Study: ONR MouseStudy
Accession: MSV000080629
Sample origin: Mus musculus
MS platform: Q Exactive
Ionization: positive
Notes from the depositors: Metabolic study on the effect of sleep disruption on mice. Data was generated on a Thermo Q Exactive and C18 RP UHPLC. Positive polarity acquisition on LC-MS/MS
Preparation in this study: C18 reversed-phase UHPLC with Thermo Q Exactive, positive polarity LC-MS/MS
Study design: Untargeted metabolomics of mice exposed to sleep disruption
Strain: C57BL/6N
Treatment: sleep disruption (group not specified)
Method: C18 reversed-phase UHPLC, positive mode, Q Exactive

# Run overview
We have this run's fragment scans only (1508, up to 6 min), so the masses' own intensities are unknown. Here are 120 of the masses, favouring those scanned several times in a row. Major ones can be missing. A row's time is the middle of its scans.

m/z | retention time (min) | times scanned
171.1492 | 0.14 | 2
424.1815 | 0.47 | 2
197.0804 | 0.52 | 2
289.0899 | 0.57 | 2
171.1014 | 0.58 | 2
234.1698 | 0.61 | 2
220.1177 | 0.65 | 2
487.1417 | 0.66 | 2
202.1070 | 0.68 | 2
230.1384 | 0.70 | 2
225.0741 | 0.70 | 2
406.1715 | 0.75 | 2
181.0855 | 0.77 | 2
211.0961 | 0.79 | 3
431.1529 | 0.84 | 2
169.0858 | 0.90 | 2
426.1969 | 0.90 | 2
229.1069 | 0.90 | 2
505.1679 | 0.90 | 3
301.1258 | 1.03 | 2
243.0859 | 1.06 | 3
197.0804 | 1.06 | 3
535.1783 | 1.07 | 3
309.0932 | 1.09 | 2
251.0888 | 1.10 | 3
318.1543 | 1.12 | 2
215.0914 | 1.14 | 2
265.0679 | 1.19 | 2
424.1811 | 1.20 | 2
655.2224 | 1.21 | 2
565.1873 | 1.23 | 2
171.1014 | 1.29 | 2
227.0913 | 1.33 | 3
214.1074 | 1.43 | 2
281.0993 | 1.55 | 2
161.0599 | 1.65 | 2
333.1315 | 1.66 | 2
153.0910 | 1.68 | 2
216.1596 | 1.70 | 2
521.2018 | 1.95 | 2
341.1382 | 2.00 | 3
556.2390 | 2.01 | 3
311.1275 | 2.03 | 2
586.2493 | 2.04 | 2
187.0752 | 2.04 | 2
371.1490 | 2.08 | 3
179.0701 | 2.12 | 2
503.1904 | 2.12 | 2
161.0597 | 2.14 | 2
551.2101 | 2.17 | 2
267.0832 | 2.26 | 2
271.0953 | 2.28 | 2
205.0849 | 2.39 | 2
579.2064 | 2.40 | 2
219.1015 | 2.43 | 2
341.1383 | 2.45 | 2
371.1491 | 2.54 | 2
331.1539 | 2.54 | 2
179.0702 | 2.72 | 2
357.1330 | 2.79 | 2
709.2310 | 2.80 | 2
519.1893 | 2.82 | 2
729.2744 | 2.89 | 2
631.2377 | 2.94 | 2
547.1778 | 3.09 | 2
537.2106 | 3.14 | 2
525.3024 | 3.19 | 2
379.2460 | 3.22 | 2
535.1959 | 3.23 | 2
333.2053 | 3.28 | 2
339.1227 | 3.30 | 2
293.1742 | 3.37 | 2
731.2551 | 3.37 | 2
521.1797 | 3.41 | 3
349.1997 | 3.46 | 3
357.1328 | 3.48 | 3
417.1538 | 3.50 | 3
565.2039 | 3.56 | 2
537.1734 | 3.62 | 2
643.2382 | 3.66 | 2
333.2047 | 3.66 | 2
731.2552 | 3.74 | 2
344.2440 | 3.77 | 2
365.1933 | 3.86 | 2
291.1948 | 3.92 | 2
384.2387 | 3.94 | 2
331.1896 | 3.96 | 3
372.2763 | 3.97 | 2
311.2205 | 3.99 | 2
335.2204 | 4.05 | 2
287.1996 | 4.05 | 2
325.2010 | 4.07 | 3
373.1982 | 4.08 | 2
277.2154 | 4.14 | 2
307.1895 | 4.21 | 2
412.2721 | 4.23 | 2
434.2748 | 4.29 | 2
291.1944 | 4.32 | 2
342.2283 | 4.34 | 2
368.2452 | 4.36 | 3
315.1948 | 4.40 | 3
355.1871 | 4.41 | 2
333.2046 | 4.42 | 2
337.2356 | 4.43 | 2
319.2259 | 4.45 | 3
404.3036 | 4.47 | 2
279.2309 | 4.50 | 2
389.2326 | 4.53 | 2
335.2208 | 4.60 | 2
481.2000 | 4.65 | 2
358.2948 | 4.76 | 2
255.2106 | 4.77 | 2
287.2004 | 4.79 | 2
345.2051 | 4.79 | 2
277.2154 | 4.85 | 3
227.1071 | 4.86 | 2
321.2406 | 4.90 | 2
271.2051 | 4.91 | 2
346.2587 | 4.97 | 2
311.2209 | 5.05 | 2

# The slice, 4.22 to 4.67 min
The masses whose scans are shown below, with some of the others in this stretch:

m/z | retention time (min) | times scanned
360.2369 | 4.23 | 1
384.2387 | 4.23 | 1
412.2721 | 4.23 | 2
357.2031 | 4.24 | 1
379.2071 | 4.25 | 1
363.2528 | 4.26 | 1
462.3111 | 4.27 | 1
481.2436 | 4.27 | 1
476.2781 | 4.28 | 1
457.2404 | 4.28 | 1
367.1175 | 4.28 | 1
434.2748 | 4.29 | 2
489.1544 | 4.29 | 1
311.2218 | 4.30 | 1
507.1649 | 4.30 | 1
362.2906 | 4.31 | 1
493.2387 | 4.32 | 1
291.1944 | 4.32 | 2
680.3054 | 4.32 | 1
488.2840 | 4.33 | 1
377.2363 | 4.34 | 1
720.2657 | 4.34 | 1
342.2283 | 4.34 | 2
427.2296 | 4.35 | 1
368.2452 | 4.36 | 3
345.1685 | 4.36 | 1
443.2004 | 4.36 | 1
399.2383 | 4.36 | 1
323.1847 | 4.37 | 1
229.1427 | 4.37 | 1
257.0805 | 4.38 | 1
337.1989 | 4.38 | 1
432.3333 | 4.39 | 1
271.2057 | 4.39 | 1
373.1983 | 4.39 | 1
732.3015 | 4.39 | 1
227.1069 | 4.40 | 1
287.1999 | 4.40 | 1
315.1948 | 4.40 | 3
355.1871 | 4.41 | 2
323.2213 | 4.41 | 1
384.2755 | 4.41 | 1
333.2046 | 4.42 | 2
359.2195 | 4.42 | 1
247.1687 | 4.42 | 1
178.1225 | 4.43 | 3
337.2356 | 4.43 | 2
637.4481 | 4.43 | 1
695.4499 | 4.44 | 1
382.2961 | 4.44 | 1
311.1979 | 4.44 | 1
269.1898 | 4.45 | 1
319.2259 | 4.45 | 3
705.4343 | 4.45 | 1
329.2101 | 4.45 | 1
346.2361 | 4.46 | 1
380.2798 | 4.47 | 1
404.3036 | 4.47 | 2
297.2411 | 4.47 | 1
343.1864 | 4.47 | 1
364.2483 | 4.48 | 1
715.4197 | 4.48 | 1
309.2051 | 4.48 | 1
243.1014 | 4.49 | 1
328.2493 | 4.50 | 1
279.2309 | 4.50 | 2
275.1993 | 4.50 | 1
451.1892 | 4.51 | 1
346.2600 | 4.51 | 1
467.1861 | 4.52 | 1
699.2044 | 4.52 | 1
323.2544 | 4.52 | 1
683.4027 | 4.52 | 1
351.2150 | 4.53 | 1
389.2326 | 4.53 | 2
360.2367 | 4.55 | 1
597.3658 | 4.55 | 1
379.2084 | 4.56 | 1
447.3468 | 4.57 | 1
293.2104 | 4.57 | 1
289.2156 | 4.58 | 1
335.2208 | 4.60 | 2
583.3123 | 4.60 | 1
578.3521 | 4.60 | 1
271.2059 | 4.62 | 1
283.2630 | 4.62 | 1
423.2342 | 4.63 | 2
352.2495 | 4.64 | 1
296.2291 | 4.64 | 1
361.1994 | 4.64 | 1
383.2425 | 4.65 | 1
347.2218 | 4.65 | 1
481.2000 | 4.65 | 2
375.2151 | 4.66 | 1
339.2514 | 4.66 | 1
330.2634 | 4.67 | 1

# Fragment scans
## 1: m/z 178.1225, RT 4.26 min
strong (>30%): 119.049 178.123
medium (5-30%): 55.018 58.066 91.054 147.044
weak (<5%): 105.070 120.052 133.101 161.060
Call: Composition C11H16NO+; not identified further. Estimated probability 1.00.
Assigned peaks:
178.123 = precursor
133.101 = C10H13+ (CH3NO lost)
119.049 = C8H7O+ (C3H9N lost)
105.070 = C8H9+ (C3H7NO lost)
91.054 = C7H7+ (C4H9NO lost)
58.066 = C3H8N+
55.018 = C3H3O+
Ranked candidates for C11H16NO [M]+:
(2-formylphenyl)methyl-trimethylazanium, C[N+](C)(C)Cc1ccccc1C=O: 0.16
trimethyl(phenacyl)azanium, C[N+](C)(C)CC(=O)c1ccccc1: 0.09
(3-formylphenyl)methyl-trimethylazanium, C[N+](C)(C)Cc1cccc(C=O)c1: 0.06
other: 0.69

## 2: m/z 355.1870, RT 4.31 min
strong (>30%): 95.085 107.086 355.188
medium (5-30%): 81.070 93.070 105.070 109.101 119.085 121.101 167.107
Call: Tentative composition C20H28NaO4+. A better scan would help confirm this. Estimated probability 0.80.
Assigned peaks:
355.188 = precursor
167.107 = C10H15O2+
121.101 = C9H13+
119.085 = C9H11+
109.101 = C8H13+
107.086 = C8H11+
105.070 = C8H9+
95.085 = C7H11+
93.070 = C7H9+
81.070 = C6H9+

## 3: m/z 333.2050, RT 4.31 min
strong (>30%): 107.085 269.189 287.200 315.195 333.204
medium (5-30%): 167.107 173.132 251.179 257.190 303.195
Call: Composition C20H29O4+; not identified further. Estimated probability 1.00.
Assigned peaks:
333.204 = precursor
315.195 = C20H27O3+ (H2O lost)
303.195 = C19H27O3+ (CH2O lost)
287.200 = C19H27O2+ (CH2O2 lost)
269.189 = C19H25O+ (CH2O2 + H2O lost)
257.190 = C18H25O+ (C2H4O3 lost)
251.179 = C19H23+
173.132 = C13H17+
167.107 = C10H15O2+
107.085 = C8H11+

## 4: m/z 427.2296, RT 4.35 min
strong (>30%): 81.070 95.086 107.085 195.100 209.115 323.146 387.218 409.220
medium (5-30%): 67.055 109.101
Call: Losses from the precursor: H2O to 409.220. Fragments with one fitting formula: 109.101 C8H13+, 107.085 C8H11+, 95.086 C7H11+, 81.070 C6H9+, 67.055 C5H7+.

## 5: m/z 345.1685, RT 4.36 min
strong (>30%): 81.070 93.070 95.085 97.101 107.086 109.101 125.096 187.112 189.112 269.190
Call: C20H25O5+; most likely C20H24O5 as [M+H]+. No structure assigned. Estimated probability 0.72.
Assigned peaks:
189.112 = C9H17O4+
187.112 = C13H15O+
125.096 = C8H13O+
109.101 = C8H13+
107.086 = C8H11+
97.101 = C7H13+
95.085 = C7H11+
93.070 = C7H9+
81.070 = C6H9+

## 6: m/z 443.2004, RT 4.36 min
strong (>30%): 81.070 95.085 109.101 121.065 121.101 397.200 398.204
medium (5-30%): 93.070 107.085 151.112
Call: Fragments with one fitting formula: 121.101 C9H13+, 109.101 C8H13+, 107.085 C8H11+, 95.085 C7H11+, 93.070 C7H9+, 81.070 C6H9+.

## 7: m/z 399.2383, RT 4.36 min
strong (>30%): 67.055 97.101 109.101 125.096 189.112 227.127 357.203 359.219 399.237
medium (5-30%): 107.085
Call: C21H35O7+; most likely C21H34O7 as [M+H]+. No structure assigned. A better scan would help confirm this. Estimated probability 0.77.
Assigned peaks:
399.237 = precursor
227.127 = C12H19O4+
189.112 = C9H17O4+
125.096 = C8H13O+
109.101 = C8H13+
107.085 = C8H11+
97.101 = C7H13+
67.055 = C5H7+

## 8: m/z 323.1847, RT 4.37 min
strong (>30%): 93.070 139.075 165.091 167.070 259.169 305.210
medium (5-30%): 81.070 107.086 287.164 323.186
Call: Tentative composition C18H27O5+. The call may need more than this one scan. Estimated probability 0.54.
Assigned peaks:
323.186 = precursor
287.164 = C18H23O3+ (2 H2O lost)
259.169 = C17H23O2+ (CH2O2 + H2O lost)
167.070 = C9H11O3+
165.091 = C10H13O2+
139.075 = C8H11O2+
107.086 = C8H11+
93.070 = C7H9+
81.070 = C6H9+

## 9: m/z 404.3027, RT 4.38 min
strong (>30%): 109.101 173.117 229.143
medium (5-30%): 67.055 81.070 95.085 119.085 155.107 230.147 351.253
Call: C21H42NO6+; most likely C21H38O6 as [M+NH4]+. No structure assigned. Estimated probability 0.97.
Assigned peaks:
351.253 = C21H35O4+ (2 H2O + NH3 lost)
229.143 = C12H21O4+
173.117 = C9H17O3+
155.107 = C9H15O2+
119.085 = C9H11+
109.101 = C8H13+
95.085 = C7H11+
81.070 = C6H9+
67.055 = C5H7+

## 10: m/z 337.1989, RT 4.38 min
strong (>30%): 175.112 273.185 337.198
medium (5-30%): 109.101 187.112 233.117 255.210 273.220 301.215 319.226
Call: Formula candidates: C19H29O5+ 0.79. If C19H29O5+: peaks explained: 273.185 C18H25O2+, 233.117 C14H17O3+, 187.112 C13H15O+, 175.112 C12H15O+, 109.101 C8H13+. Losses from the precursor: CH2O2 + H2O to 273.185.

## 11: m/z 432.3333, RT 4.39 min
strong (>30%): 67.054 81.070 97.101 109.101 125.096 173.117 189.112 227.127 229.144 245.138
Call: Tentative composition C23H46NO6+. A better scan would help confirm this. Estimated probability 0.66.
Assigned peaks:
245.138 = C12H21O5+
229.144 = C12H21O4+
227.127 = C12H19O4+
189.112 = C9H17O4+
173.117 = C9H17O3+
125.096 = C8H13O+
109.101 = C8H13+
97.101 = C7H13+
81.070 = C6H9+
67.054 = C5H7+

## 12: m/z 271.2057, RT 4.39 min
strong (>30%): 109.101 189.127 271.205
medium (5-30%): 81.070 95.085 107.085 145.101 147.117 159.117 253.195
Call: Composition C19H27O+; not identified further. Estimated probability 1.00.
Assigned peaks:
271.205 = precursor
253.195 = C19H25+ (H2O lost)
189.127 = C13H17O+ (C6H10 lost)
159.117 = C12H15+
147.117 = C11H15+
145.101 = C11H13+
109.101 = C8H13+
107.085 = C8H11+
95.085 = C7H11+
81.070 = C6H9+

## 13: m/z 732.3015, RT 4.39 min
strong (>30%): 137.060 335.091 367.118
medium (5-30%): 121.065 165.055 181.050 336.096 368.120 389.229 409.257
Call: Tentative composition C40H46NO12+. Estimated probability 0.58.
Assigned peaks:
409.257 = C23H37O6+
367.118 = C21H19O6+
335.091 = C20H15O5+
181.050 = C9H9O4+
165.055 = C9H9O3+

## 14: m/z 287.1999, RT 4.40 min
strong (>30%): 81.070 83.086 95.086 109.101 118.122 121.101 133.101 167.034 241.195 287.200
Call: Composition C19H27O2+; not identified further. Estimated probability 1.00.
Assigned peaks:
287.200 = precursor
241.195 = C18H25+ (CH2O2 lost)
133.101 = C10H13+
121.101 = C9H13+
109.101 = C8H13+
95.086 = C7H11+
83.086 = C6H11+
81.070 = C6H9+

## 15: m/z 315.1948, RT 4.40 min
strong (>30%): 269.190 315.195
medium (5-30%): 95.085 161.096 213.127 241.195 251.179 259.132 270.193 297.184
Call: Level 3: related to the [M+H-H2O]+ ion of 7-hydroxy-1,4a-dimethyl-9-oxo-7-propan-2-yl-2,3,4,4b,5,6,10,10a-octahydrophenanthrene-1-carboxylic acid, CC(C)C1(O)C=C2C(=O)CC3C(C)(C(=O)O)CCCC3(C)C2CC1, with -H2 (-2.0157 Da). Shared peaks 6, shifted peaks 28. That gives C20H27O3+. The scaffold is a hypothesis.
Assigned peaks:
315.195 = precursor
297.184 = C20H25O2+ (H2O lost)
269.190 = C19H25O+ (CH2O2 lost)
259.132 = C16H19O3+ (C4H8 lost)
251.179 = C19H23+ (CH2O2 + H2O lost)
241.195 = C18H25+ (C2H2O3 lost)
213.127 = C15H17O+
161.096 = C11H13O+
95.085 = C7H11+

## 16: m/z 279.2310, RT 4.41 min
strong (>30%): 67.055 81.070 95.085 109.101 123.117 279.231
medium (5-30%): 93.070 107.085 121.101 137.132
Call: Composition C18H31O2+; not identified further. Estimated probability 1.00.
Assigned peaks:
279.231 = precursor
137.132 = C10H17+
123.117 = C9H15+
121.101 = C9H13+
109.101 = C8H13+
107.085 = C8H11+
95.085 = C7H11+
93.070 = C7H9+
81.070 = C6H9+
67.055 = C5H7+

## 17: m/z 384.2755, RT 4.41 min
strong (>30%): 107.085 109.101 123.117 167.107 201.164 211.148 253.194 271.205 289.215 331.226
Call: C21H38NO5+; most likely C21H34O5 as [M+NH4]+. No structure assigned. Estimated probability 0.98.
Assigned peaks:
331.226 = C21H31O3+ (2 H2O + NH3 lost)
289.215 = C19H29O2+
271.205 = C19H27O+
253.194 = C19H25+
211.148 = C16H19+
201.164 = C15H21+
167.107 = C10H15O2+
123.117 = C9H15+
109.101 = C8H13+
107.085 = C8H11+
Ranked candidates for C21H34O5 [M+NH4]+:
COC(=O)C1(C)CCCC2(C)C1CCC13OC(CC21)C(O)(C(C)C)C3O: 0.21
COC(=O)C1(C)CCCC2(C)C1CCC1(O)C2CC2OC2(C(C)C)C1O: 0.06
COC(=O)C1(C)CCCC2(C)C1CCC1(O)C2CC(O)C2(C(C)C)OC12: 0.04
COC(=O)C1(C)CCCC2(C)C1CC(O)C13OC1C(O)(C(C)C)CCC23: 0.03
other: 0.66

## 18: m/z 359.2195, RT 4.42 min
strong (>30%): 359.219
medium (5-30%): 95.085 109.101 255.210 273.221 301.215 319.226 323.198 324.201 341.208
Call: Tentative composition C20H32NaO4+. Estimated probability 0.78.
Assigned peaks:
359.219 = precursor
341.208 = C20H30NaO3+ (H2O lost)
273.221 = C19H29O+ (CH3NaO3 lost)
255.210 = C19H27+
109.101 = C8H13+
95.085 = C7H11+
Ranked candidates for C20H32O4 [M+Na]+:
Prostaglandin A1, CCCCCC(O)C=CC1C=CC(=O)C1CCCCCCC(=O)O: 0.31
other: 0.69

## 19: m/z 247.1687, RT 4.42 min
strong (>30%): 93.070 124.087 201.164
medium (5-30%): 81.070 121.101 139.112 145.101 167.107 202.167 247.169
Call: C16H23O2+; most likely C16H22O2 as [M+H]+. No structure assigned. Estimated probability 0.85.
Assigned peaks:
247.169 = precursor
201.164 = C15H21+ (CH2O2 lost)
167.107 = C10H15O2+ (C6H8 lost)
145.101 = C11H13+
139.112 = C9H15O+
121.101 = C9H13+
93.070 = C7H9+
81.070 = C6H9+

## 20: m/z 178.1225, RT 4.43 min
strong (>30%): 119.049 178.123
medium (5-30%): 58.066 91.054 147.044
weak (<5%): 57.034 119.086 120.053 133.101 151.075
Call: Composition C11H16NO+; not identified further. Estimated probability 1.00.
Assigned peaks:
178.123 = precursor
133.101 = C10H13+ (CH3NO lost)
119.086 = C9H11+ (C2H5NO lost)
119.049 = C8H7O+ (C3H9N lost)
91.054 = C7H7+ (C4H9NO lost)
58.066 = C3H8N+
57.034 = C3H5O+
Ranked candidates for C11H16NO [M]+:
(2-formylphenyl)methyl-trimethylazanium, C[N+](C)(C)Cc1ccccc1C=O: 0.16
trimethyl(phenacyl)azanium, C[N+](C)(C)CC(=O)c1ccccc1: 0.09
(3-formylphenyl)methyl-trimethylazanium, C[N+](C)(C)Cc1cccc(C=O)c1: 0.06
other: 0.69

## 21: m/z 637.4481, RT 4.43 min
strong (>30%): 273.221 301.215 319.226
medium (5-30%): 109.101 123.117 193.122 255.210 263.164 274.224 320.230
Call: Composition C40H61O6+; not identified further. Estimated probability 0.90.
Assigned peaks:
319.226 = C20H31O3+
301.215 = C20H29O2+
273.221 = C19H29O+
263.164 = C16H23O3+
255.210 = C19H27+
193.122 = C12H17O2+
123.117 = C9H15+
109.101 = C8H13+

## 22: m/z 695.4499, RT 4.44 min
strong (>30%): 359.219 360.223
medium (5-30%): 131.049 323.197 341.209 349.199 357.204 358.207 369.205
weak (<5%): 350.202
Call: Composition C40H64NaO8+; not identified further. A better scan would help confirm this. Estimated probability 0.93.
Assigned peaks:
359.219 = C20H32NaO4+
323.197 = C20H28NaO2+
131.049 = C9H7O+

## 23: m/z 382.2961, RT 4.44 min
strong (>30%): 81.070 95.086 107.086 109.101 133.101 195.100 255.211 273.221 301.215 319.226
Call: Formula candidates: C22H40NO4+ 0.33. Fragments with one fitting formula: 133.101 C10H13+, 109.101 C8H13+, 107.086 C8H11+, 95.086 C7H11+, 81.070 C6H9+.

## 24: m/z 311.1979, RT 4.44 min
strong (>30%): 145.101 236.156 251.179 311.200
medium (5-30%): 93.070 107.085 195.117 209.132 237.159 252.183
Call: Tentative composition C21H27O2+. Estimated probability 0.63.
Assigned peaks:
311.200 = precursor
251.179 = C19H23+ (C2H4O2 lost)
236.156 = C18H20+•
209.132 = C16H17+
195.117 = C15H15+
145.101 = C11H13+
107.085 = C8H11+
93.070 = C7H9+

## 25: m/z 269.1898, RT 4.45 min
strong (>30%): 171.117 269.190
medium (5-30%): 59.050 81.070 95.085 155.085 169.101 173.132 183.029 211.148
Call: Tentative composition C19H25O+. Estimated probability 0.79.
Assigned peaks:
269.190 = precursor
211.148 = C16H19+ (C3H6O lost)
173.132 = C13H17+ (C6H8O lost)
171.117 = C13H15+ (C6H10O lost)
169.101 = C13H13+
155.085 = C12H11+
95.085 = C7H11+
81.070 = C6H9+
59.050 = C3H7O+

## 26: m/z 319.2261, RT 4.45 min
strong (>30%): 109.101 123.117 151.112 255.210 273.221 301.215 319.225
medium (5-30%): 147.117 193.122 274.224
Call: Composition C20H31O3+; not identified further. Estimated probability 1.00.
Assigned peaks:
319.225 = precursor
301.215 = C20H29O2+ (H2O lost)
273.221 = C19H29O+ (CH2O2 lost)
255.210 = C19H27+ (CH2O2 + H2O lost)
193.122 = C12H17O2+
151.112 = C10H15O+
147.117 = C11H15+
123.117 = C9H15+
109.101 = C8H13+

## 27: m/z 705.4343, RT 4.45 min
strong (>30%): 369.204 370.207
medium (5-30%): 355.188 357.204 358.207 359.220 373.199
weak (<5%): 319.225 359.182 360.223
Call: Tentative composition C41H62NaO8+. This ion alone may not settle the call. Estimated probability 0.68.
Assigned peaks:
369.204 = C21H30NaO4+
359.182 = C19H28NaO5+

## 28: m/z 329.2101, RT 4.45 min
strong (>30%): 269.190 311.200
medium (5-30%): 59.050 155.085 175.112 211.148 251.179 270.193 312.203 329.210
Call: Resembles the [M+H-H2O]+ spectrum of 9-hydroxy-7-(2-hydroxypropan-2-yl)-1,4a-dimethyl-2,3,4,9,10,10a-hexahydrophenanthrene-1-carboxylic acid (CC(C)(O)c1ccc2c(c1)C(O)CC1C(C)(C(=O)O)CCCC21C, m/z 315.1955); the precursor differs by +CH2. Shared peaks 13, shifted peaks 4. Ion formula C21H29O3+. Most simply one more CH2 (methylated form or homolog), position undetermined. The formula is firmer than the structure.
Assigned peaks:
329.210 = precursor
311.200 = C21H27O2+ (H2O lost)
269.190 = C19H25O+ (C2H4O2 lost)
251.179 = C19H23+ (C2H6O3 lost)
211.148 = C16H19+
175.112 = C12H15O+
155.085 = C12H11+
59.050 = C3H7O+

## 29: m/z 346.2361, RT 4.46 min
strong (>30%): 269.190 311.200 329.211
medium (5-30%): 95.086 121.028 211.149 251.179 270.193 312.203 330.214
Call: C21H32NO3+; most likely C21H28O3 as [M+NH4]+. No structure assigned. Estimated probability 0.96.
Assigned peaks:
329.211 = C21H29O3+ (NH3 lost)
311.200 = C21H27O2+ (H2O + NH3 lost)
269.190 = C19H25O+ (C2H7NO2 lost)
251.179 = C19H23+
211.149 = C16H19+
121.028 = C7H5O2+
95.086 = C7H11+

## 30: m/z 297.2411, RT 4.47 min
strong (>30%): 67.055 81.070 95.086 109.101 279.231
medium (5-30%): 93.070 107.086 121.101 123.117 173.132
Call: Tentatively the lipid FA 18:1;O2 (C18H34O4, [M+H-H2O]+). Estimated probability 0.55.
Assigned peaks:
279.231 = C18H31O2+ (H2O lost)
123.117 = C9H15+
121.101 = C9H13+
109.101 = C8H13+
107.086 = C8H11+
95.086 = C7H11+
93.070 = C7H9+
81.070 = C6H9+
67.055 = C5H7+

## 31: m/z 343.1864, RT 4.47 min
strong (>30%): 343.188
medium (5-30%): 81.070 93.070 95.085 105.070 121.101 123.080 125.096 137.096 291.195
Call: Tentative composition C19H28NaO4+. This ion alone may not settle the call. Estimated probability 0.84.
Assigned peaks:
343.188 = precursor
291.195 = C18H27O3+ (CHNaO lost)
137.096 = C9H13O+
125.096 = C8H13O+
123.080 = C8H11O+
121.101 = C9H13+
105.070 = C8H9+
95.085 = C7H11+
93.070 = C7H9+
81.070 = C6H9+

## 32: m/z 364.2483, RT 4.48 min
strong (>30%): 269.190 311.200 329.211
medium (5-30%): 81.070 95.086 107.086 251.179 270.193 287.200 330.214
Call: C21H34NO4+; most likely C21H30O4 as [M+NH4]+. No structure assigned. Estimated probability 0.97. Likely class: Prenol lipids.
Assigned peaks:
329.211 = C21H29O3+ (H2O + NH3 lost)
311.200 = C21H27O2+ (2 H2O + NH3 lost)
287.200 = C19H27O2+ (C2H7NO2 lost)
269.190 = C19H25O+
251.179 = C19H23+
107.086 = C8H11+
95.086 = C7H11+
81.070 = C6H9+
Ranked candidates for C21H30O4 [M+NH4]+:
Methyl 7,15-dihydroxydehydroabietate, COC(=O)C1(C)CCCC2(C)c3ccc(C(C)(C)O)cc3C(O)CC12: 0.15
other: 0.85

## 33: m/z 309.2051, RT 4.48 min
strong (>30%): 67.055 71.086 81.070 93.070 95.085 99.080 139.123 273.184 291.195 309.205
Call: Composition C18H29O4+; not identified further. Estimated probability 1.00.
Assigned peaks:
309.205 = precursor
291.195 = C18H27O3+ (H2O lost)
273.184 = C18H25O2+ (2 H2O lost)
99.080 = C6H11O+
95.085 = C7H11+
93.070 = C7H9+
81.070 = C6H9+
71.086 = C5H11+
67.055 = C5H7+

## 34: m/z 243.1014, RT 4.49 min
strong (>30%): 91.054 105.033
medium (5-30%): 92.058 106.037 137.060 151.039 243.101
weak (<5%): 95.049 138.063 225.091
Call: Composition C15H15O3+; not identified further. Estimated probability 1.00.
Assigned peaks:
243.101 = precursor
151.039 = C8H7O3+ (C7H8 lost)
105.033 = C7H5O+
91.054 = C7H7+

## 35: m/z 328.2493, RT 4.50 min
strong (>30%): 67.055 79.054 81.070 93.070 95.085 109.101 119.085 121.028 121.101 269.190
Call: C18H34NO4+; most likely C18H30O4 as [M+NH4]+. No structure assigned. Estimated probability 0.94.
Assigned peaks:
121.101 = C9H13+
121.028 = C7H5O2+
119.085 = C9H11+
109.101 = C8H13+
95.085 = C7H11+
93.070 = C7H9+
81.070 = C6H9+
79.054 = C6H7+
67.055 = C5H7+

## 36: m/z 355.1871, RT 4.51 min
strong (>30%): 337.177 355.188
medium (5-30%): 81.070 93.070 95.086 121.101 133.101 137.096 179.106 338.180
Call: C20H28NaO4+; most likely C20H28O4 as [M+Na]+. No structure assigned. Estimated probability 0.98.
Assigned peaks:
355.188 = precursor
337.177 = C20H26NaO3+ (H2O lost)
179.106 = C11H15O2+
137.096 = C9H13O+
133.101 = C10H13+
121.101 = C9H13+
95.086 = C7H11+
93.070 = C7H9+
81.070 = C6H9+
Ranked candidates for C20H28O4 [M+Na]+:
CC1=CC2(O)C(=O)C(C)CC3C(CCC(C)(O)C=C2C1=O)C3(C)C: 0.05
CCCCCc1cc(O)c2c(c1)OC(C)(C)C1=C2C(O)C(O)CC1: 0.03
cespihypotone, CC1=CCC2CCC3=C(C(O)(CC(C)CC(=O)C1)OC3=O)C2(C)C: 0.03
other: 0.89

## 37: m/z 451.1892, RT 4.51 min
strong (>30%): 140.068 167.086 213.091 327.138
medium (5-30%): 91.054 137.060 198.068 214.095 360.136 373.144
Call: Losses from the precursor: C6H6 to 373.144. Fragments with one fitting formula: 91.054 C7H7+. Commonly read as 91.054 (benzyl or tropylium), though other structures fit.

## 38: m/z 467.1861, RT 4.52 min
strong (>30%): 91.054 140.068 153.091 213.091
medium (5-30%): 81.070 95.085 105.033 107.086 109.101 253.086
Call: Fragments with one fitting formula: 109.101 C8H13+, 107.086 C8H11+, 95.085 C7H11+, 91.054 C7H7+, 81.070 C6H9+. Commonly read as 91.054 (benzyl or tropylium), though other structures fit.

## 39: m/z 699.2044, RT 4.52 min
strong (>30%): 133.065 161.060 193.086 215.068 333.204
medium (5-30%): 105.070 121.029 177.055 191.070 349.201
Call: Tentatively COc1cc(C(O)C(COC(=O)c2ccc(O)cc2)Oc2c(OC)cc(C=CCOC(=O)c3ccc(O)cc3)cc2OC)cc(OC)c1O or a related isomer (C36H36O13, [M+Na]+). Estimated probability 0.51.
Assigned peaks:
349.201 = C20H29O5+
215.068 = C11H12NaO3+
193.086 = C11H13O3+
191.070 = C11H11O3+
177.055 = C10H9O3+
161.060 = C10H9O2+
133.065 = C9H9O+
121.029 = C7H5O2+
105.070 = C8H9+
Ranked candidates for C36H36O13 [M+Na]+:
COc1cc(C(O)C(COC(=O)c2ccc(O)cc2)Oc2c(OC)cc(C=CCOC(=O)c3ccc(O)cc3)cc2OC)cc(OC)c1O: 0.24
Quiquelignan f, COc1ccc(C(O)C(COC(=O)c2ccc(O)cc2)Oc2c(OC)cc(C=CCOC(=O)c3ccc(O)cc3)cc2OC)c(OC)c1O: 0.10
other: 0.66

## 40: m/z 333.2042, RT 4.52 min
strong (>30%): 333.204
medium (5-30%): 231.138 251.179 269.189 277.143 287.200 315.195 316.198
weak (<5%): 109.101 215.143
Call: Elutes with scan 35, and the two masses fit one molecule, C18H30O4, as [M+NH4]+ there and [M+Na]+ here. Without that clue: C20H29O4+; most likely C20H28O4 as [M+H]+. No structure assigned. Estimated probability 0.91.
Assigned peaks:
333.204 = precursor
315.195 = C20H27O3+ (H2O lost)
287.200 = C19H27O2+ (CH2O2 lost)
277.143 = C16H21O4+ (C4H8 lost)
269.189 = C19H25O+ (CH2O2 + H2O lost)
251.179 = C19H23+
231.138 = C15H19O2+
215.143 = C15H19O+
109.101 = C8H13+

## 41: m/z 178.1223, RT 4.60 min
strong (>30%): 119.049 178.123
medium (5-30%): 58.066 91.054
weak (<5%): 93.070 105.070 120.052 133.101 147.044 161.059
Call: Composition C11H16NO+; not identified further. Estimated probability 1.00.
Assigned peaks:
178.123 = precursor
119.049 = C8H7O+ (C3H9N lost)
91.054 = C7H7+ (C4H9NO lost)
58.066 = C3H8N+
Ranked candidates for C11H16NO [M]+:
(2-formylphenyl)methyl-trimethylazanium, C[N+](C)(C)Cc1ccccc1C=O: 0.16
trimethyl(phenacyl)azanium, C[N+](C)(C)CC(=O)c1ccccc1: 0.09
(3-formylphenyl)methyl-trimethylazanium, C[N+](C)(C)Cc1cccc(C=O)c1: 0.06
other: 0.69

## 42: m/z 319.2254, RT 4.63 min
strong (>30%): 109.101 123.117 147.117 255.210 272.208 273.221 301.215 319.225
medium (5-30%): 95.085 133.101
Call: C20H31O3+; most likely C20H30O3 as [M+H]+. No structure assigned. Estimated probability 0.80.
Assigned peaks:
319.225 = precursor
301.215 = C20H29O2+ (H2O lost)
273.221 = C19H29O+ (CH2O2 lost)
255.210 = C19H27+ (CH2O2 + H2O lost)
147.117 = C11H15+
133.101 = C10H13+
123.117 = C9H15+
109.101 = C8H13+
95.085 = C7H11+
Ranked candidates:
Isosteviol, CC12CCC3C(CCC4C(C)(C(=O)O)CCCC34C)(CC1=O)C2 as [M+H]+: 0.12
Steviol, C=C1CC23CCC4C(C)(C(=O)O)CCCC4(C)C2CCC1(O)C3 as [M+H]+: 0.09
C=C1CCC2C(C)(C(=O)O)CCCC2(C)C1CCC(=CCO)CO as [M+H-H2O]+: 0.07
CC(C)C1=CC2(O)CCC3C(C)(C)CCCC34C(=O)OC24CC1 as [M+H]+: 0.05
other: 0.67

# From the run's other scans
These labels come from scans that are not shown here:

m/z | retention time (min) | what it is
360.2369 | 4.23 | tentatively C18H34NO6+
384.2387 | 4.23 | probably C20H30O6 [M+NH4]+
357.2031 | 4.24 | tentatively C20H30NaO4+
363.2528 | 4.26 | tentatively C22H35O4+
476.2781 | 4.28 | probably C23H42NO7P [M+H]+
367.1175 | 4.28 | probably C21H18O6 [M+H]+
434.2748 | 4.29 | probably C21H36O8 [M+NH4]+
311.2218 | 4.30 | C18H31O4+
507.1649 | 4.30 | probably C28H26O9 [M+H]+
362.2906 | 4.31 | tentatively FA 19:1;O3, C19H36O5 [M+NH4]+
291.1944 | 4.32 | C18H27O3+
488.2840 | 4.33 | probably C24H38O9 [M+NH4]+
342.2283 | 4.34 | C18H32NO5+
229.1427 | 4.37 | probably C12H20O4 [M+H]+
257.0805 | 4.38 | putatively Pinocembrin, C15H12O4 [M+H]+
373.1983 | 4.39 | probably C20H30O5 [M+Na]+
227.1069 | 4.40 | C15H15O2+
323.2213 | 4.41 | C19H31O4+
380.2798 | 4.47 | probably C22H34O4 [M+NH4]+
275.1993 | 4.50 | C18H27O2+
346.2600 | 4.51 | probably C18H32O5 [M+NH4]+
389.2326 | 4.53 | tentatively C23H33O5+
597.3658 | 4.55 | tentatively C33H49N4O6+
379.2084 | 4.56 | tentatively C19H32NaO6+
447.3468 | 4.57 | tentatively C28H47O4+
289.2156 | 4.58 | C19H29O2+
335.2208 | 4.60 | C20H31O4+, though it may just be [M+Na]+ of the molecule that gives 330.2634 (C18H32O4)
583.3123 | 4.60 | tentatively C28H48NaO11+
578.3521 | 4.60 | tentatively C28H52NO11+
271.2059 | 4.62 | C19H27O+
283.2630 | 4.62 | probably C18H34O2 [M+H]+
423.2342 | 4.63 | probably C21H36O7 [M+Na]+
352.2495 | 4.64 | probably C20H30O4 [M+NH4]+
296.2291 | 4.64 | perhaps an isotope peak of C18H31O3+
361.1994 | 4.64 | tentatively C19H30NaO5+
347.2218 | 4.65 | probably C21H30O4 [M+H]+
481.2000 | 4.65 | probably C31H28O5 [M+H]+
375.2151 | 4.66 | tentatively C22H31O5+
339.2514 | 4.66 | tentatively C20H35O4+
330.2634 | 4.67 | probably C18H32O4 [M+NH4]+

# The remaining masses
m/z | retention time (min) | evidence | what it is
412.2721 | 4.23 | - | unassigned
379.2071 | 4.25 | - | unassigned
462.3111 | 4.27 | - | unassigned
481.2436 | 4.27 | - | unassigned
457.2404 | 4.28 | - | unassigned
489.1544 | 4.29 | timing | probably [M+H-H2O]+ of the molecule that gives 507.1649 (C28H26O9)
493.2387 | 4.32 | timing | probably [M+Na]+ of the molecule that gives 488.2840 (C24H38O9)
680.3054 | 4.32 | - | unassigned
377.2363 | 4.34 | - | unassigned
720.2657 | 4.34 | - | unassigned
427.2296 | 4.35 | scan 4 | unassigned
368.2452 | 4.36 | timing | probably [M+NH4]+ of the molecule that gives 373.1983 (C20H30O5)
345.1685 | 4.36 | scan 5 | probably C20H24O5 [M+H]+
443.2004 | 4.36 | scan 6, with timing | probably [M+2Na-H]+ of the molecule that gives 399.2383 (C21H34O7)
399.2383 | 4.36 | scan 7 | probably C21H34O7 [M+H]+
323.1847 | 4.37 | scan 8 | tentatively C18H27O5+
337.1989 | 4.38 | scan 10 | unassigned
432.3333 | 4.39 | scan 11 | tentatively C23H46NO6+
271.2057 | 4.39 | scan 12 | C19H27O+
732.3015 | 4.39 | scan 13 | tentatively C40H46NO12+
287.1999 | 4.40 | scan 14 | C19H27O2+
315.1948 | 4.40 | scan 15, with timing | probably [M+H-H2O]+ of the molecule that gives 333.2046 (C20H28O4)
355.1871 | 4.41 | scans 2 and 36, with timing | probably [M+Na]+ of the molecule that gives 333.2046 (C20H28O4)
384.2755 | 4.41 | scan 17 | probably C21H34O5 [M+NH4]+
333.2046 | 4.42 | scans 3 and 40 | probably C20H28O4 [M+H]+
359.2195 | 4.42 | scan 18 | tentatively C20H32NaO4+
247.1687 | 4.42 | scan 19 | probably C16H22O2 [M+H]+
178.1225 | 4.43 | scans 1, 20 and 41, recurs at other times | C11H16NO+ (perhaps background, or a peak's tail)
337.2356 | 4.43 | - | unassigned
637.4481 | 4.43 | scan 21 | C40H61O6+
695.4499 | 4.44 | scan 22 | probably C40H64NaO8+
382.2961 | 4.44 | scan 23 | unassigned
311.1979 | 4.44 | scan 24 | tentatively C21H27O2+
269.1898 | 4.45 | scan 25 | tentatively C19H25O+
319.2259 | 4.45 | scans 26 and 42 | probably C20H30O3 [M+H]+
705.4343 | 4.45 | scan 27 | tentatively C41H62NaO8+
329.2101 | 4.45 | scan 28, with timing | probably [M+H-H2O]+ of the molecule that gives 364.2483 (C21H30O4)
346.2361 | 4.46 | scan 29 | probably C21H28O3 [M+NH4]+
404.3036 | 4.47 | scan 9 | probably C21H38O6 [M+NH4]+
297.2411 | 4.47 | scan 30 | tentatively FA 18:1;O2, C18H34O4 [M+H-H2O]+
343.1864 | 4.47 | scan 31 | tentatively C19H28NaO4+
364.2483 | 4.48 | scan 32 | probably C21H30O4 [M+NH4]+
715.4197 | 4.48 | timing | probably [2M+Na]+ of the molecule that gives 364.2483 (C21H30O4)
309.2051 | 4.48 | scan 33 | C18H29O4+
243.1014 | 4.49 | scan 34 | C15H15O3+
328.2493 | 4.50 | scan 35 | probably C18H30O4 [M+NH4]+
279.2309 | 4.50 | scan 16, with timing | probably [M+H-2H2O]+ of the molecule that gives 297.2411 (tentatively FA 18:1;O2)
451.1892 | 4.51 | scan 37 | unassigned
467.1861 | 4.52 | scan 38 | unassigned
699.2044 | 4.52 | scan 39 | tentatively COc1cc(C(O)C(COC(=O)c2ccc(O)cc2)Oc2c(OC)cc(C=CCOC(=O)c3ccc(O)cc3)cc2OC)cc(OC)c1O or an isomer, C36H36O13 [M+Na]+
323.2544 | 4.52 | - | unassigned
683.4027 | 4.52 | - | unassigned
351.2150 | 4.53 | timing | probably [M+Na]+ of the molecule that gives 346.2600 (C18H32O5)
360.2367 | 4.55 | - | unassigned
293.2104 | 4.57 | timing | probably [M+H-2H2O]+ of the molecule that gives 346.2600 (C18H32O5)
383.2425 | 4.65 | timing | probably [M+H-H2O]+ of the molecule that gives 423.2342 (C21H36O7)

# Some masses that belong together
- At 4.30 min, 2 masses probably come from one molecule, C28H26O9: 507.1649 [M+H]+ and 489.1544 [M+H-H2O]+.
- At 4.33 min, 2 masses probably come from one molecule, C24H38O9: 488.2840 [M+NH4]+ and 493.2387 [M+Na]+.
- At 4.36 min, 2 masses probably come from one molecule, C21H34O7: 399.2383 [M+H]+ and 443.2004 [M+2Na-H]+.
- At 4.39 min, 2 masses probably come from one molecule, C20H30O5: 373.1983 [M+Na]+ and 368.2452 [M+NH4]+.
- At 4.42 min, 3 masses probably come from one molecule, C20H28O4: 333.2046 [M+H]+, 355.1871 [M+Na]+ and 315.1948 [M+H-H2O]+.
- At 4.47 min, 2 masses probably come from one molecule, tentatively FA 18:1;O2 (C18H34O4): 297.2411 [M+H-H2O]+ and 279.2309 [M+H-2H2O]+.
- At 4.48 min, 3 masses probably come from one molecule, C21H30O4: 364.2483 [M+NH4]+, 329.2101 [M+H-H2O]+ and 715.4197 [2M+Na]+.
- At 4.51 min, 3 masses probably come from one molecule, C18H32O5: 346.2600 [M+NH4]+, 351.2150 [M+Na]+ and 293.2104 [M+H-2H2O]+.
- At 4.63 min, 2 masses probably come from one molecule, C21H36O7: 423.2342 [M+Na]+ and 383.2425 [M+H-H2O]+.